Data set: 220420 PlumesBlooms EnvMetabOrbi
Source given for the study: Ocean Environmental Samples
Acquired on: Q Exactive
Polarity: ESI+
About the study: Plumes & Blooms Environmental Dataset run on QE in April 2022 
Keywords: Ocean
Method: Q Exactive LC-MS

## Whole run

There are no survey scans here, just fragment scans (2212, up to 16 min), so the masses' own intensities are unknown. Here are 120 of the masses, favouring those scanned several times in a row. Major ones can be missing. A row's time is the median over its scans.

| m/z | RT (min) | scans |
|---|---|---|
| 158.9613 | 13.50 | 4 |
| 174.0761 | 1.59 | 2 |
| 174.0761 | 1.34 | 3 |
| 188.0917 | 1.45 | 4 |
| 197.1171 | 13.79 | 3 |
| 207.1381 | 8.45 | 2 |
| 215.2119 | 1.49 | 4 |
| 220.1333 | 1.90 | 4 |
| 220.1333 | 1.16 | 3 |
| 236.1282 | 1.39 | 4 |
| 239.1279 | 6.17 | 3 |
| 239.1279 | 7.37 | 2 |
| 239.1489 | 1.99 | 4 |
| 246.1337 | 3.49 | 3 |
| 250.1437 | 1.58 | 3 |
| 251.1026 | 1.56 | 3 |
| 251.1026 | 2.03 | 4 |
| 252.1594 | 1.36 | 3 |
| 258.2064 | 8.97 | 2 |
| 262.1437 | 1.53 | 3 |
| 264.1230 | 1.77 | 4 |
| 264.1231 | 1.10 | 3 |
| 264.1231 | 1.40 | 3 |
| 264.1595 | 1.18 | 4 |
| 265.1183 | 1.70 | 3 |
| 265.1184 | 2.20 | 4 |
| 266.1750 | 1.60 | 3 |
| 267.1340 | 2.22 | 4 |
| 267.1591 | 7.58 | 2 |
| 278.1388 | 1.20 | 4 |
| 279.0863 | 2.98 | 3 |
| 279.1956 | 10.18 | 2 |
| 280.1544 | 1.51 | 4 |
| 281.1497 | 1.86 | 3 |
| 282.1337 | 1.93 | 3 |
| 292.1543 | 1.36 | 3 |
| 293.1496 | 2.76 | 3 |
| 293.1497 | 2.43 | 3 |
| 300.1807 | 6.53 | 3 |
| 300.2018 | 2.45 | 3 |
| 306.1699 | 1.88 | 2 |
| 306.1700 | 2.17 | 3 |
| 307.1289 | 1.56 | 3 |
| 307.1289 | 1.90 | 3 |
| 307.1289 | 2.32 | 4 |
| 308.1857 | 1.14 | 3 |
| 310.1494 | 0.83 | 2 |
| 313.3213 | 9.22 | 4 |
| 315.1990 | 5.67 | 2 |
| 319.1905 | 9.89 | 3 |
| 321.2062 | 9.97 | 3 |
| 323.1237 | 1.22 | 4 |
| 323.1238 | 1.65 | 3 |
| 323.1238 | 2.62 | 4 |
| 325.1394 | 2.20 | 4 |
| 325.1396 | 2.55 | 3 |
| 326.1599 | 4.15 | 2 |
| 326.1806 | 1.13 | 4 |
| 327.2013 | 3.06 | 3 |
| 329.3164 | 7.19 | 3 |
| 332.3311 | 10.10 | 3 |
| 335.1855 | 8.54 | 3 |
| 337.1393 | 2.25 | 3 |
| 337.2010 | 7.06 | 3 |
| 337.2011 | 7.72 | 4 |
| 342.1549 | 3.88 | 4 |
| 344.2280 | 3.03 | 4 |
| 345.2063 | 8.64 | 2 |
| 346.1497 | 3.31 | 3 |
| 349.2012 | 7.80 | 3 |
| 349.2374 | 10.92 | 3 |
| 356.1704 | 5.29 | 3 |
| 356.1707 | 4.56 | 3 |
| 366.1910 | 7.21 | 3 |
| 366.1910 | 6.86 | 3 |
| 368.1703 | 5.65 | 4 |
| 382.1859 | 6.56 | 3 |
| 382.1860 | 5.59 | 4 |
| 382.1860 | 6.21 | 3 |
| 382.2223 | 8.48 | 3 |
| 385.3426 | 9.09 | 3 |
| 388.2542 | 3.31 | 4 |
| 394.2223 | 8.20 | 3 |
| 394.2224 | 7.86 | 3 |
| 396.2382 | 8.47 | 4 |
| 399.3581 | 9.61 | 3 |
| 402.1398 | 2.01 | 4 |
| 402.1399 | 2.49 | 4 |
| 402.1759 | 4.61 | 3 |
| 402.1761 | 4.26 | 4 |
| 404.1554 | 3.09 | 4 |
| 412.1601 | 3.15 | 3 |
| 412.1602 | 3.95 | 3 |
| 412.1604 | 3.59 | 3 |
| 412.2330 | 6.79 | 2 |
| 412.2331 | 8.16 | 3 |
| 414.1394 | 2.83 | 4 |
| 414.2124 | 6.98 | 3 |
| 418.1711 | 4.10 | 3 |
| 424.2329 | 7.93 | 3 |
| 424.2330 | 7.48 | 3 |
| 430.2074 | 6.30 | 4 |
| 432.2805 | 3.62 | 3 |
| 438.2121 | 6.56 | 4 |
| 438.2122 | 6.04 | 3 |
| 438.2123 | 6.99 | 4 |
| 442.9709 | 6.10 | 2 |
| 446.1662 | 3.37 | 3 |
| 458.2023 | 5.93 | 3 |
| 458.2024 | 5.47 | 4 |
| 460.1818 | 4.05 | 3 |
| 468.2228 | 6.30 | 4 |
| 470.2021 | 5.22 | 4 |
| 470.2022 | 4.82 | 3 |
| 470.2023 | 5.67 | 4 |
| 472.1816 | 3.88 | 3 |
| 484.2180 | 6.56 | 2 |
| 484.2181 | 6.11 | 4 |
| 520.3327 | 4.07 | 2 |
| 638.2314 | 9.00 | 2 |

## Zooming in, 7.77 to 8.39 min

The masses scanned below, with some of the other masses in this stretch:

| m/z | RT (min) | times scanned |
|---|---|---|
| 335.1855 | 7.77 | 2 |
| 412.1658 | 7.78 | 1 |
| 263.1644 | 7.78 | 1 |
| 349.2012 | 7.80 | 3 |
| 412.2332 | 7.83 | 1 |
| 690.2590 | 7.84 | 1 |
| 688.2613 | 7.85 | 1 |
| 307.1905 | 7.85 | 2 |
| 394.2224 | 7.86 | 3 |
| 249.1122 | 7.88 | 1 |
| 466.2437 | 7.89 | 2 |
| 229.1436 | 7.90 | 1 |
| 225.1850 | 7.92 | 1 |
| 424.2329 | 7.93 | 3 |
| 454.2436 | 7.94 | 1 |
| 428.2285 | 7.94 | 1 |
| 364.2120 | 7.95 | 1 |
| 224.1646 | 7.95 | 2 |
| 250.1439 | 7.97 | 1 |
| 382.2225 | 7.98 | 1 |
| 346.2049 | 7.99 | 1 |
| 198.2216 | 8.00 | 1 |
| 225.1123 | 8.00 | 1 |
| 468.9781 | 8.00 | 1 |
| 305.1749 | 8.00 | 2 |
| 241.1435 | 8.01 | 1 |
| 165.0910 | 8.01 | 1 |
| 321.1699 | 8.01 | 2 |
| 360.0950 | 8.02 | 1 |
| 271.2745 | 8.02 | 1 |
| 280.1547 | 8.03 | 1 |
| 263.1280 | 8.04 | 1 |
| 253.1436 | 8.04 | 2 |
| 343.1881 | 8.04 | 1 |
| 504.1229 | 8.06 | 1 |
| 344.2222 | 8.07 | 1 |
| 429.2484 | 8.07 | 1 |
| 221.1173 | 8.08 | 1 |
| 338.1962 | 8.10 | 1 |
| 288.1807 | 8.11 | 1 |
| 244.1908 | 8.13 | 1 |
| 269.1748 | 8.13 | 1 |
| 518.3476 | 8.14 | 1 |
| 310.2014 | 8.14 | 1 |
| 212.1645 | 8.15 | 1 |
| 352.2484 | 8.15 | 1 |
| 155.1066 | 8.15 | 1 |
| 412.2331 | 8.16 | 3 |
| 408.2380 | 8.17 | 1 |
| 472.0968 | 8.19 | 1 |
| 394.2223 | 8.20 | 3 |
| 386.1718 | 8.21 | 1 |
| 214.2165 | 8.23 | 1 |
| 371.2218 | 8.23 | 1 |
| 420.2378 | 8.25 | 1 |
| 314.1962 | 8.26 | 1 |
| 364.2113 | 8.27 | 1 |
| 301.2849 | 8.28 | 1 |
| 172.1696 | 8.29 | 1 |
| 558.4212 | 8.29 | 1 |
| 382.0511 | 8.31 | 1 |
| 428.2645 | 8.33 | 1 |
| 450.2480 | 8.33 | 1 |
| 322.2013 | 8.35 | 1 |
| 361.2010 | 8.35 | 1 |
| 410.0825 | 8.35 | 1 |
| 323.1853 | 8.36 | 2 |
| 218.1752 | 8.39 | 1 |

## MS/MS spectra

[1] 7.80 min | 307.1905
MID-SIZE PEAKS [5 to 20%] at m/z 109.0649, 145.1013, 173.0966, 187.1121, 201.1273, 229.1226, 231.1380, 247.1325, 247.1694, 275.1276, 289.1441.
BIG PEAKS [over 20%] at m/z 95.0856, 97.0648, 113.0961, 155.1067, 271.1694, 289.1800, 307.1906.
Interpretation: Ion formula C18H27O4+; adduct and structure open.
Fragment ions:
- 95.0856: C7H11+
- 97.0648: C6H9O+
- 109.0649: C7H9O+
- 113.0961: C7H13O+
- 145.1013: C11H13+
- 155.1067: C9H15O2+
- 173.0966: C12H13O+
- 187.1121: C13H15O+
- 201.1273: C14H17O+
- 229.1226: C15H17O2+
- 231.1380: C15H19O2+
- 247.1325: C15H19O3+
- 247.1694: C16H23O2+
- 271.1694: C18H23O2+
- 289.1800: C18H25O3+
- 307.1906: C18H27O4+ precursor

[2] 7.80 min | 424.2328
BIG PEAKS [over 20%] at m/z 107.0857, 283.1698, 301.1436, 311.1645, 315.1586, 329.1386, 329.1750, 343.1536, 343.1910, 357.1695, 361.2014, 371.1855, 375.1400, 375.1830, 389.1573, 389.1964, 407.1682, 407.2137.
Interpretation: Likely formula C22H30O7 ([M+NH4]+, ion C22H34NO7+).
Fragment ions:
- 107.0857: C8H11+
- 283.1698: C19H23O2+
- 311.1645: C20H23O3+
- 315.1586: C19H23O4+
- 329.1386: C19H21O5+
- 329.1750: C20H25O4+
- 343.1536: C20H23O5+
- 343.1910: C21H27O4+
- 357.1695: C21H25O5+
- 361.2014: C21H29O5+
- 371.1855: C22H27O5+
- 389.1964: C22H29O6+

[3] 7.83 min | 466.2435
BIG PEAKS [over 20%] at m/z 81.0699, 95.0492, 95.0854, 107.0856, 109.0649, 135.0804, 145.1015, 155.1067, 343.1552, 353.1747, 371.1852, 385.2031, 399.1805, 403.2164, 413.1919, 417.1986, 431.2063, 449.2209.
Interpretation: Likely formula C24H32O8 ([M+NH4]+, ion C24H36NO8+).
Fragment ions:
- 81.0699: C6H9+
- 95.0492: C6H7O+
- 95.0854: C7H11+
- 107.0856: C8H11+
- 109.0649: C7H9O+
- 135.0804: C9H11O+
- 145.1015: C11H13+
- 155.1067: C9H15O2+
- 353.1747: C22H25O4+
- 371.1852: C22H27O5+
- 399.1805: C23H27O6+
- 431.2063: C24H31O7+

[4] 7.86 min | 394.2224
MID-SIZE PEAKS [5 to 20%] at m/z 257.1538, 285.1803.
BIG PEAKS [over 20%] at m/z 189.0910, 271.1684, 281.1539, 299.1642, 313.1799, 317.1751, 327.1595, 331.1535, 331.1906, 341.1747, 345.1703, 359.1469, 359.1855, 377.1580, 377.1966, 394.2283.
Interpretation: Likely formula C21H28O6 ([M+NH4]+, ion C21H32NO6+).
Fragment ions:
- 189.0910: C12H13O2+
- 257.1538: C17H21O2+
- 281.1539: C19H21O2+
- 299.1642: C19H23O3+
- 313.1799: C20H25O3+
- 317.1751: C19H25O4+
- 327.1595: C20H23O4+
- 331.1535: C19H23O5+
- 331.1906: C20H27O4+
- 341.1747: C21H25O4+
- 345.1703: C20H25O5+
- 359.1855: C21H27O5+
- 377.1966: C21H29O6+

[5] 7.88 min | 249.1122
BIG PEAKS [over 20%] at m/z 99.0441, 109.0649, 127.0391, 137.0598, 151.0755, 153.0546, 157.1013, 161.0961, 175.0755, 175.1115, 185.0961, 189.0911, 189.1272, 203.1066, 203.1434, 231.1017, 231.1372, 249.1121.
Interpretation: Ion formula C14H17O4+; adduct and structure open.
Fragment ions:
- 99.0441: C5H7O2+
- 109.0649: C7H9O+
- 127.0391: C6H7O3+
- 137.0598: C8H9O2+
- 151.0755: C9H11O2+
- 153.0546: C8H9O3+
- 157.1013: C12H13+
- 161.0961: C11H13O+
- 175.0755: C11H11O2+
- 175.1115: C12H15O+
- 185.0961: C13H13O+
- 189.0911: C12H13O2+
- 203.1066: C13H15O2+
- 231.1017: C14H15O3+
- 249.1121: C14H17O4+ precursor

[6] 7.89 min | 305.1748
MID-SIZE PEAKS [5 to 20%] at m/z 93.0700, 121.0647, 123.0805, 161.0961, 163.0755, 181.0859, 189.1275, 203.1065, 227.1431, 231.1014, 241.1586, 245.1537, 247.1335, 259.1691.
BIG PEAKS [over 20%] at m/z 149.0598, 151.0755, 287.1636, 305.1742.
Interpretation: Ion formula C18H25O4+; adduct and structure open.
Fragment ions:
- 93.0700: C7H9+
- 121.0647: C8H9O+
- 123.0805: C8H11O+
- 149.0598: C9H9O2+
- 151.0755: C9H11O2+
- 161.0961: C11H13O+
- 163.0755: C10H11O2+
- 181.0859: C10H13O3+
- 189.1275: C13H17O+
- 203.1065: C13H15O2+
- 227.1431: C16H19O+
- 231.1014: C14H15O3+
- 241.1586: C17H21O+
- 245.1537: C16H21O2+
- 247.1335: C15H19O3+
- 259.1691: C17H23O2+
- 287.1636: C18H23O3+
- 305.1742: C18H25O4+ precursor

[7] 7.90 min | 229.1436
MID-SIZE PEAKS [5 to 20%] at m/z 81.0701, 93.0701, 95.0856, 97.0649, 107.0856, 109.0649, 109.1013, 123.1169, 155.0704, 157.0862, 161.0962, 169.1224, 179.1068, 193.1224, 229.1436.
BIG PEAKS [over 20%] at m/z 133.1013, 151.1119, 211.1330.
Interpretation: Likely formula C12H20O4 ([M+H]+, ion C12H21O4+).
Fragment ions:
- 81.0701: C6H9+
- 93.0701: C7H9+
- 95.0856: C7H11+
- 97.0649: C6H9O+
- 107.0856: C8H11+
- 109.0649: C7H9O+
- 109.1013: C8H13+
- 123.1169: C9H15+
- 133.1013: C10H13+
- 151.1119: C10H15O+
- 155.0704: C8H11O3+
- 157.0862: C8H13O3+
- 161.0962: C11H13O+
- 169.1224: C10H17O2+
- 179.1068: C11H15O2+
- 193.1224: C12H17O2+
- 211.1330: C12H19O3+
- 229.1436: C12H21O4+ precursor

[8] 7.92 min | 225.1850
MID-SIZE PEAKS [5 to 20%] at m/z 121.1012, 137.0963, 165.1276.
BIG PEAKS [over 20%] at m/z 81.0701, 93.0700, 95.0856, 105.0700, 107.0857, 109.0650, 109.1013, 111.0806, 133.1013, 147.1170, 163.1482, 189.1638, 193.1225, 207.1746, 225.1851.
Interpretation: Ion formula C14H25O2+; adduct and structure open.
Fragment ions:
- 81.0701: C6H9+
- 93.0700: C7H9+
- 95.0856: C7H11+
- 105.0700: C8H9+
- 107.0857: C8H11+
- 109.0650: C7H9O+
- 109.1013: C8H13+
- 111.0806: C7H11O+
- 121.1012: C9H13+
- 137.0963: C9H13O+
- 147.1170: C11H15+
- 163.1482: C12H19+
- 165.1276: C11H17O+
- 189.1638: C14H21+
- 207.1746: C14H23O+
- 225.1851: C14H25O2+ precursor

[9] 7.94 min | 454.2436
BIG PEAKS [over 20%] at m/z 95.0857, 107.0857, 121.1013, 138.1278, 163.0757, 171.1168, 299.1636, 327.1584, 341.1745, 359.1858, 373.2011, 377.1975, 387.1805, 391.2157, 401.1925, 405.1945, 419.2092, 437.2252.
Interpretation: Ion formula C23H36NO8+; adduct and structure open.
Fragment ions:
- 95.0857: C7H11+
- 107.0857: C8H11+
- 121.1013: C9H13+
- 163.0757: C10H11O2+
- 171.1168: C13H15+
- 327.1584: C20H23O4+
- 341.1745: C21H25O4+
- 359.1858: C21H27O5+
- 373.2011: C22H29O5+
- 387.1805: C22H27O6+

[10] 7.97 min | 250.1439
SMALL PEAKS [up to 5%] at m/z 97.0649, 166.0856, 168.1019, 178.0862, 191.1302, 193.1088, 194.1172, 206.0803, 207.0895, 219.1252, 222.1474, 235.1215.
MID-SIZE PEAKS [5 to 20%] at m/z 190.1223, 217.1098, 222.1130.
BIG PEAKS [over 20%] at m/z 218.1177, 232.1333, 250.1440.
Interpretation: Ion formula C14H20NO3+; adduct and structure open.
Fragment ions:
- 97.0649: C6H9O+
- 166.0856: C9H12NO2+
- 168.1019: C9H14NO2+
- 178.0862: C10H12NO2+
- 190.1223: C12H16NO+
- 194.1172: C11H16NO2+
- 206.0803: C11H12NO3+
- 217.1098: C13H15NO2+•
- 218.1177: C13H16NO2+
- 219.1252: C13H17NO2+•
- 222.1130: C12H16NO3+
- 232.1333: C14H18NO2+
- 250.1440: C14H20NO3+ precursor

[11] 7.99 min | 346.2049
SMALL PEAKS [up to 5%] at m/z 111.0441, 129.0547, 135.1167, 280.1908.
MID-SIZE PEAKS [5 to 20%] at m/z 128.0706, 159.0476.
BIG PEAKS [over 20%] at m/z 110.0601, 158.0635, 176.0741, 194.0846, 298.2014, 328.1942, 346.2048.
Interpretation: Best ion formula, uncertain: C17H32NO4S+.
Fragment ions:
- 110.0601: C6H8NO+
- 128.0706: C6H10NO2+
- 135.1167: C10H15+
- 158.0635: C7H12NOS+
- 159.0476: C7H11O2S+
- 176.0741: C7H14NO2S+
- 194.0846: C7H16NO3S+
- 298.2014: C16H28NO4+
- 328.1942: C17H30NO3S+
- 346.2048: C17H32NO4S+ precursor

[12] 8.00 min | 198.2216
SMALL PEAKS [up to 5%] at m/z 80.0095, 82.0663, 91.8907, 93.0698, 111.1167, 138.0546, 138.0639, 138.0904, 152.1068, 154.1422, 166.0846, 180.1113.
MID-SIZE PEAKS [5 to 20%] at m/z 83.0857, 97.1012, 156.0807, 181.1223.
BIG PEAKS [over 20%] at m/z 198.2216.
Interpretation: Ion formula C13H28N+; adduct and structure open.

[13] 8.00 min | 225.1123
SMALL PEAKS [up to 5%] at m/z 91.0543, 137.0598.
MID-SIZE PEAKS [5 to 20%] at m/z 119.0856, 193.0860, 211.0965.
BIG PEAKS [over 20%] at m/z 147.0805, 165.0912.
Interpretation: Ion formula C12H17O4+; adduct and structure open.
Fragment ions:
- 119.0856: C9H11+
- 137.0598: C8H9O2+
- 147.0805: C10H11O+
- 165.0912: C10H13O2+
- 193.0860: C11H13O3+
- 211.0965: C11H15O4+

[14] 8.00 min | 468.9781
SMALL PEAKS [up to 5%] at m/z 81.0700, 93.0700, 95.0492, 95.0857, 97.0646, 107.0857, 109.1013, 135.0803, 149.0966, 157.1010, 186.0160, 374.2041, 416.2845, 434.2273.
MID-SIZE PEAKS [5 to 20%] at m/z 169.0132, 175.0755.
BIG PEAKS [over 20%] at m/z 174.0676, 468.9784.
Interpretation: Low-mass fragments fit 157.1010 C12H13+, 149.0966 C10H13O+, 135.0803 C9H11O+, 109.1013 C8H13+, 107.0857 C8H11+, 97.0646 C6H9O+, 95.0857 C7H11+, 95.0492 C6H7O+, 93.0700 C7H9+, 81.0700 C6H9+. Formula: undetermined. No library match.

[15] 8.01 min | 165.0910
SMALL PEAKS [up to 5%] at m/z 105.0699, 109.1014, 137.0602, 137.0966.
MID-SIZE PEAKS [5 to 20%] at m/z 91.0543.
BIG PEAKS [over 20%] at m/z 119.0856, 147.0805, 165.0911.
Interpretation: Ion formula C10H13O2+; adduct and structure open.
Fragment ions:
- 91.0543: C7H7+
- 109.1014: C8H13+
- 119.0856: C9H11+
- 147.0805: C10H11O+
- 165.0911: C10H13O2+ precursor

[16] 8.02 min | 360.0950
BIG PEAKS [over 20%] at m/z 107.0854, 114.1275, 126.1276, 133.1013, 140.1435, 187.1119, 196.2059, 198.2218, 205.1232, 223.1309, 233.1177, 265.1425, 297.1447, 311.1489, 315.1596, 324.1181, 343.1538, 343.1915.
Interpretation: Mass differences fit HCl to 324.1181. Low-mass fragments fit 140.1435 C9H18N+, 133.1013 C10H13+, 126.1276 C8H16N+, 114.1275 C7H16N+, 107.0854 C8H11+. Formula: undetermined. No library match.

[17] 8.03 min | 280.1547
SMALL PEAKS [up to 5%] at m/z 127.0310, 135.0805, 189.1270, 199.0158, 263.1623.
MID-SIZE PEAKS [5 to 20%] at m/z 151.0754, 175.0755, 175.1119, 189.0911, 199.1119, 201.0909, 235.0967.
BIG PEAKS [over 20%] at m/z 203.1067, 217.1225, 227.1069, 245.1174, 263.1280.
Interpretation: Likely formula C15H18O4 ([M+NH4]+, ion C15H22NO4+).
Fragment ions:
- 151.0754: C9H11O2+
- 175.0755: C11H11O2+
- 175.1119: C12H15O+
- 189.0911: C12H13O2+
- 199.1119: C14H15O+
- 201.0909: C13H13O2+
- 203.1067: C13H15O2+
- 217.1225: C14H17O2+
- 227.1069: C15H15O2+
- 235.0967: C13H15O4+
- 245.1174: C15H17O3+
- 263.1280: C15H19O4+

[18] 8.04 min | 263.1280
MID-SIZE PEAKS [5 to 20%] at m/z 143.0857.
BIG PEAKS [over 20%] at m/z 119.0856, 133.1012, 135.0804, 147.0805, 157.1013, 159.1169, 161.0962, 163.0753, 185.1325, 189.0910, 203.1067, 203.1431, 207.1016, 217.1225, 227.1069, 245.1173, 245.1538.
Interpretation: Appears at about the same time as scan 17, and the two masses fit one molecule, C15H18O4, as [M+NH4]+ there and [M+H]+ here. The ion is then C15H19O4+.
Fragment ions:
- 119.0856: C9H11+
- 133.1012: C10H13+
- 135.0804: C9H11O+
- 143.0857: C11H11+
- 147.0805: C10H11O+
- 157.1013: C12H13+
- 159.1169: C12H15+
- 161.0962: C11H13O+
- 163.0753: C10H11O2+
- 185.1325: C14H17+
- 189.0910: C12H13O2+
- 203.1067: C13H15O2+
- 207.1016: C12H15O3+
- 217.1225: C14H17O2+
- 227.1069: C15H15O2+
- 245.1173: C15H17O3+

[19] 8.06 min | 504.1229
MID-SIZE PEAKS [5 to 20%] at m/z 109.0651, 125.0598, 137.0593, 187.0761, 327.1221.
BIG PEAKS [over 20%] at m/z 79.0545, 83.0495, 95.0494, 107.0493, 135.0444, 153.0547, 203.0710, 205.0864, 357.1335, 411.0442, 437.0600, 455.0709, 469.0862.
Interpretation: Mass differences fit H2O + NH3 to 469.0862. Low-mass fragments fit 153.0547 C8H9O3+, 125.0598 C7H9O2+, 109.0651 C7H9O+, 107.0493 C7H7O+, 95.0494 C6H7O+, 83.0495 C5H7O+, 79.0545 C6H7+. Formula: undetermined. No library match.

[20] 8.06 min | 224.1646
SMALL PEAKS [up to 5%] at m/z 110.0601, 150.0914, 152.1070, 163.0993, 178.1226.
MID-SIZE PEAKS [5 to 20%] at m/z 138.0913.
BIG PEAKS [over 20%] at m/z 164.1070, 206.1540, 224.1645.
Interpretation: Likely formula C13H21NO2 ([M+H]+, ion C13H22NO2+).
Fragment ions:
- 138.0913: C8H12NO+
- 152.1070: C9H14NO+
- 164.1070: C10H14NO+
- 178.1226: C11H16NO+
- 206.1540: C13H20NO+
- 224.1645: C13H22NO2+ precursor

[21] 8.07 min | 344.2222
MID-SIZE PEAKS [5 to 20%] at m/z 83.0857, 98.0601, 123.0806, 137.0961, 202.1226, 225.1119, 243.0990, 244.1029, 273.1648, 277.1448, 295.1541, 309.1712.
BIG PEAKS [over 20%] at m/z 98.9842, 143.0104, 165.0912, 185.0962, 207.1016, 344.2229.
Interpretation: Ion formula C21H30NO3+; adduct and structure open.
Fragment ions:
- 83.0857: C6H11+
- 98.0601: C5H8NO+
- 123.0806: C8H11O+
- 137.0961: C9H13O+
- 165.0912: C10H13O2+
- 185.0962: C13H13O+
- 202.1226: C13H16NO+
- 207.1016: C12H15O3+
- 273.1648: C21H21+
- 344.2229: C21H30NO3+ precursor

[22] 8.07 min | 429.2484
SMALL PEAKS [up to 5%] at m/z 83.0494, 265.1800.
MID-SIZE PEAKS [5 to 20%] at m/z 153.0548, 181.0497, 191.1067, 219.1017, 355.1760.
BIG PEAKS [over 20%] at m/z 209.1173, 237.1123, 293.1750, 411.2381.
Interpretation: Ion formula C22H37O8+; adduct and structure open.
Fragment ions:
- 153.0548: C8H9O3+
- 181.0497: C9H9O4+
- 191.1067: C12H15O2+
- 209.1173: C12H17O3+
- 219.1017: C13H15O3+
- 237.1123: C13H17O4+
- 293.1750: C17H25O4+
- 355.1760: C18H27O7+
- 411.2381: C22H35O7+

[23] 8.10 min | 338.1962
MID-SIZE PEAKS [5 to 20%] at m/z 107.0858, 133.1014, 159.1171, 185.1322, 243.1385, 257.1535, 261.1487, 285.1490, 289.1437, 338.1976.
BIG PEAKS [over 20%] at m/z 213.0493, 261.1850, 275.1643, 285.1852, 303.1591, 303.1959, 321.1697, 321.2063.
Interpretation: Likely formula C18H24O5 ([M+NH4]+, ion C18H28NO5+).
Fragment ions:
- 107.0858: C8H11+
- 133.1014: C10H13+
- 159.1171: C12H15+
- 185.1322: C14H17+
- 243.1385: C16H19O2+
- 257.1535: C17H21O2+
- 261.1487: C16H21O3+
- 261.1850: C17H25O2+
- 275.1643: C17H23O3+
- 285.1490: C18H21O3+
- 289.1437: C17H21O4+
- 303.1591: C18H23O4+
- 321.1697: C18H25O5+
- 338.1976: C18H28NO5+ precursor

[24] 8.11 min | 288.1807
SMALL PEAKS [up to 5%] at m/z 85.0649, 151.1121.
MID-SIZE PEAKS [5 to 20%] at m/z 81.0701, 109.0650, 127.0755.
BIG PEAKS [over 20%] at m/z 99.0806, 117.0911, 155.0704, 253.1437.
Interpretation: Ion formula C14H26NO5+; adduct and structure open.
Fragment ions:
- 81.0701: C6H9+
- 99.0806: C6H11O+
- 109.0650: C7H9O+
- 117.0911: C6H13O2+
- 127.0755: C7H11O2+
- 151.1121: C10H15O+
- 155.0704: C8H11O3+
- 253.1437: C14H21O4+

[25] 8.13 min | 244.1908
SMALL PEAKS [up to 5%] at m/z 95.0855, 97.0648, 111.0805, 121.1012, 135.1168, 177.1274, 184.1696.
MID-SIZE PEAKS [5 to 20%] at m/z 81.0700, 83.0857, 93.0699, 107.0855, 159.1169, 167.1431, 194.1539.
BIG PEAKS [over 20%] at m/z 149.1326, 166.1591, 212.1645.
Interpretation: Likely formula C13H25NO3 ([M+H]+, ion C13H26NO3+).
Fragment ions:
- 81.0700: C6H9+
- 83.0857: C6H11+
- 93.0699: C7H9+
- 107.0855: C8H11+
- 121.1012: C9H13+
- 149.1326: C11H17+
- 159.1169: C12H15+
- 166.1591: C11H20N+
- 167.1431: C11H19O+
- 177.1274: C12H17O+
- 184.1696: C11H22NO+
- 194.1539: C12H20NO+
- 212.1645: C12H22NO2+

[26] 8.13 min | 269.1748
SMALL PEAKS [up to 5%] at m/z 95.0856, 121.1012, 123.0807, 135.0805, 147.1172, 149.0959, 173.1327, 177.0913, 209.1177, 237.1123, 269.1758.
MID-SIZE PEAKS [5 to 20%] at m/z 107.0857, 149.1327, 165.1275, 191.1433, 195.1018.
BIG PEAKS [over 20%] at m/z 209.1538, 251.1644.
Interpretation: Ion formula C15H25O4+; adduct and structure open.
Fragment ions:
- 107.0857: C8H11+
- 149.0959: C10H13O+
- 149.1327: C11H17+
- 165.1275: C11H17O+
- 173.1327: C13H17+
- 191.1433: C13H19O+
- 195.1018: C11H15O3+
- 209.1177: C12H17O3+
- 209.1538: C13H21O2+
- 251.1644: C15H23O3+
- 269.1758: C15H25O4+ precursor

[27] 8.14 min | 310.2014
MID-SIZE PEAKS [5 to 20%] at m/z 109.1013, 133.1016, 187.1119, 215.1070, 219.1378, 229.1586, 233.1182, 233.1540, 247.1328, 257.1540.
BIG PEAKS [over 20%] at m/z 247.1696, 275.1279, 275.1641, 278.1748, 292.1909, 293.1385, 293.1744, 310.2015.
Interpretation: Ion formula C17H28NO4+; adduct and structure open.
Fragment ions:
- 109.1013: C8H13+
- 133.1016: C10H13+
- 215.1070: C14H15O2+
- 219.1378: C14H19O2+
- 229.1586: C16H21O+
- 233.1182: C14H17O3+
- 233.1540: C15H21O2+
- 247.1328: C15H19O3+
- 247.1696: C16H23O2+
- 257.1540: C17H21O2+
- 275.1641: C17H23O3+
- 278.1748: C16H24NO3+
- 292.1909: C17H26NO3+
- 293.1744: C17H25O4+
- 310.2015: C17H28NO4+ precursor

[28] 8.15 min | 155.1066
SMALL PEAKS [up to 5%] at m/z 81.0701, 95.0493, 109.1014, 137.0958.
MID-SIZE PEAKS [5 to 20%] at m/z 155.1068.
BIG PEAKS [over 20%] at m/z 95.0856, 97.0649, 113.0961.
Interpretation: Ion formula C9H15O2+; adduct and structure open.
Fragment ions:
- 95.0856: C7H11+
- 97.0649: C6H9O+
- 109.1014: C8H13+
- 113.0961: C7H13O+
- 155.1068: C9H15O2+ precursor

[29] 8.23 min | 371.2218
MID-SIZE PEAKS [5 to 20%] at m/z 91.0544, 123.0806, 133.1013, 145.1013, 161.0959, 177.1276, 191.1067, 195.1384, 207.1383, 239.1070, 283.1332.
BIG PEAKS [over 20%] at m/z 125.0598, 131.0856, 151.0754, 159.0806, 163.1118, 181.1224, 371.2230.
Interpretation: Ion formula C23H31O4+; adduct and structure open.
Fragment ions:
- 91.0544: C7H7+
- 123.0806: C8H11O+
- 125.0598: C7H9O2+
- 131.0856: C10H11+
- 133.1013: C10H13+
- 145.1013: C11H13+
- 151.0754: C9H11O2+
- 159.0806: C11H11O+
- 161.0959: C11H13O+
- 163.1118: C11H15O+
- 177.1276: C12H17O+
- 181.1224: C11H17O2+
- 191.1067: C12H15O2+
- 195.1384: C12H19O2+
- 207.1383: C13H19O2+
- 239.1070: C16H15O2+
- 283.1332: C18H19O3+
- 371.2230: C23H31O4+ precursor

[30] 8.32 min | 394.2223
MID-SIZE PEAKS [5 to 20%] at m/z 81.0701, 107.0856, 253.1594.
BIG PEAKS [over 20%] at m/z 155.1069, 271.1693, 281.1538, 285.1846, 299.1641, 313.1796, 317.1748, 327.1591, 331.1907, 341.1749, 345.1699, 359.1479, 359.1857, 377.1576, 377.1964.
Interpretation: Likely formula C21H28O6 ([M+NH4]+, ion C21H32NO6+).
Fragment ions:
- 81.0701: C6H9+
- 107.0856: C8H11+
- 155.1069: C9H15O2+
- 253.1594: C18H21O+
- 271.1693: C18H23O2+
- 281.1538: C19H21O2+
- 285.1846: C19H25O2+
- 299.1641: C19H23O3+
- 313.1796: C20H25O3+
- 317.1748: C19H25O4+
- 327.1591: C20H23O4+
- 331.1907: C20H27O4+
- 341.1749: C21H25O4+
- 345.1699: C20H25O5+
- 359.1857: C21H27O5+
- 377.1964: C21H29O6+

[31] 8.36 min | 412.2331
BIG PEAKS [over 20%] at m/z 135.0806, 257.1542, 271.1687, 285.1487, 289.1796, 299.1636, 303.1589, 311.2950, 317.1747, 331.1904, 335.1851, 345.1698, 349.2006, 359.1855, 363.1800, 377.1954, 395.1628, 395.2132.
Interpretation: Likely formula C21H30O7 ([M+NH4]+, ion C21H34NO7+).
Fragment ions:
- 135.0806: C9H11O+
- 271.1687: C18H23O2+
- 285.1487: C18H21O3+
- 289.1796: C18H25O3+
- 299.1636: C19H23O3+
- 303.1589: C18H23O4+
- 317.1747: C19H25O4+
- 331.1904: C20H27O4+
- 335.1851: C19H27O5+
- 345.1698: C20H25O5+
- 349.2006: C20H29O5+
- 359.1855: C21H27O5+
- 363.1800: C20H27O6+
- 377.1954: C21H29O6+

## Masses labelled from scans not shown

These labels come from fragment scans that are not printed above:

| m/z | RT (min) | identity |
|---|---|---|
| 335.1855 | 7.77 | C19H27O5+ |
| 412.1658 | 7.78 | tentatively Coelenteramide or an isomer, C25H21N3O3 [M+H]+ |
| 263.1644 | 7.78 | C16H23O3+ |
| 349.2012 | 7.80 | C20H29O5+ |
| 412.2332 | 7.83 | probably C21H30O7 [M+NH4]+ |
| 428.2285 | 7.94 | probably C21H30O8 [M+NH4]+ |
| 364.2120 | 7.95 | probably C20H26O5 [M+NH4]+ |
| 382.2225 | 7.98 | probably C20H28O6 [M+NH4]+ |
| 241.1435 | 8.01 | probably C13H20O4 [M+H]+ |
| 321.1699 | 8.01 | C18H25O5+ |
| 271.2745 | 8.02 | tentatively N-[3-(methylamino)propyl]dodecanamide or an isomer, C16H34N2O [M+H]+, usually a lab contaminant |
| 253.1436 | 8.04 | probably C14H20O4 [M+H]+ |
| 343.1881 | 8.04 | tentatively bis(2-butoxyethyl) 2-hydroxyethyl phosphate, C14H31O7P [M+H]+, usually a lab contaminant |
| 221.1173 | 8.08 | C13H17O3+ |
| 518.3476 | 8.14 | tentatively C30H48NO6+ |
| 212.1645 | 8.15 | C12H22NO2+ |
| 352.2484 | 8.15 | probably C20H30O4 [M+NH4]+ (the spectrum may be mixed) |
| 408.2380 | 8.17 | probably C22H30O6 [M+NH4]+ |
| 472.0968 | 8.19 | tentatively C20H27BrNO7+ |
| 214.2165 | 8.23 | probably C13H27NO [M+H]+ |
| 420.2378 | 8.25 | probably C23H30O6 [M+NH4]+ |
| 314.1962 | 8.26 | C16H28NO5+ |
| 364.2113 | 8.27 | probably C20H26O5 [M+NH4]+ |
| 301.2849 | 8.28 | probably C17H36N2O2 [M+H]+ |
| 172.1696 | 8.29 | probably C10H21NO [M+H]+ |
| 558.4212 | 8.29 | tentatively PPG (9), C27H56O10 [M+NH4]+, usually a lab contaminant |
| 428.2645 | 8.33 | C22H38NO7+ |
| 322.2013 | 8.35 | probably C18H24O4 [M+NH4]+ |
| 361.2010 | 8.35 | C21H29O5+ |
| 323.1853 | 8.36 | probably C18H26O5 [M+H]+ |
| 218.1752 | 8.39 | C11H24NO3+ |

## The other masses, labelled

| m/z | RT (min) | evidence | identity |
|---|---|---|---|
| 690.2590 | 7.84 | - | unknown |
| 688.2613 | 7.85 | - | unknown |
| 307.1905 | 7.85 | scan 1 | C18H27O4+ |
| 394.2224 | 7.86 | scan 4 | probably C21H28O6 [M+NH4]+ |
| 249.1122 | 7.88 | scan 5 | C14H17O4+ |
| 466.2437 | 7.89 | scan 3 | probably C24H32O8 [M+NH4]+ |
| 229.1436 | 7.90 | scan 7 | probably C12H20O4 [M+H]+ |
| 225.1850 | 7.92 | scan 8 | C14H25O2+ |
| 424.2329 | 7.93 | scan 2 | probably C22H30O7 [M+NH4]+ |
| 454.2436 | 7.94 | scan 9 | C23H36NO8+ |
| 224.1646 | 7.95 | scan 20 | probably C13H21NO2 [M+H]+ |
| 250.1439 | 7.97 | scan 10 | C14H20NO3+ |
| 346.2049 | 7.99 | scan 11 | tentatively C17H32NO4S+ |
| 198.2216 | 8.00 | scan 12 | probably C13H28N+ |
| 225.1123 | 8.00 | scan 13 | C12H17O4+ |
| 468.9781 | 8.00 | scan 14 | unknown |
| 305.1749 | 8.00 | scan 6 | C18H25O4+ |
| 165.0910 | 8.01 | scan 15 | C10H13O2+ |
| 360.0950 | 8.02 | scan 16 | unknown |
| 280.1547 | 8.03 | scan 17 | probably C15H18O4 [M+NH4]+ |
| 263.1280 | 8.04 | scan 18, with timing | probably [M+H]+ of the molecule that gives 280.1547 (C15H18O4) |
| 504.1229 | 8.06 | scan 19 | unknown |
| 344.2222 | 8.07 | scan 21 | C21H30NO3+ |
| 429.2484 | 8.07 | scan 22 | C22H37O8+ |
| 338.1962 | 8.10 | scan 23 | probably C18H24O5 [M+NH4]+ |
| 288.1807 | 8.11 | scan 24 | C14H26NO5+ |
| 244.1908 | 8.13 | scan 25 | probably C13H25NO3 [M+H]+ |
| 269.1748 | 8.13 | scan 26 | C15H25O4+ |
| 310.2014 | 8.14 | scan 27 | C17H28NO4+ |
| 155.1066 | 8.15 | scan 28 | C9H15O2+ |
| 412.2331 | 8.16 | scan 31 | probably C21H30O7 [M+NH4]+ |
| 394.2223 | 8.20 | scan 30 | probably C21H28O6 [M+NH4]+ |
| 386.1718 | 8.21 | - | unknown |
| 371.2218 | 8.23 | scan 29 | C23H31O4+ |
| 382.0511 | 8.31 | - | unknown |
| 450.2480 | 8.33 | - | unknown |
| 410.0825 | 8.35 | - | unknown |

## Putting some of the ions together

- At 8.03 min, 2 masses probably come from one molecule, C15H18O4: 280.1547 [M+NH4]+ and 263.1280 [M+H]+.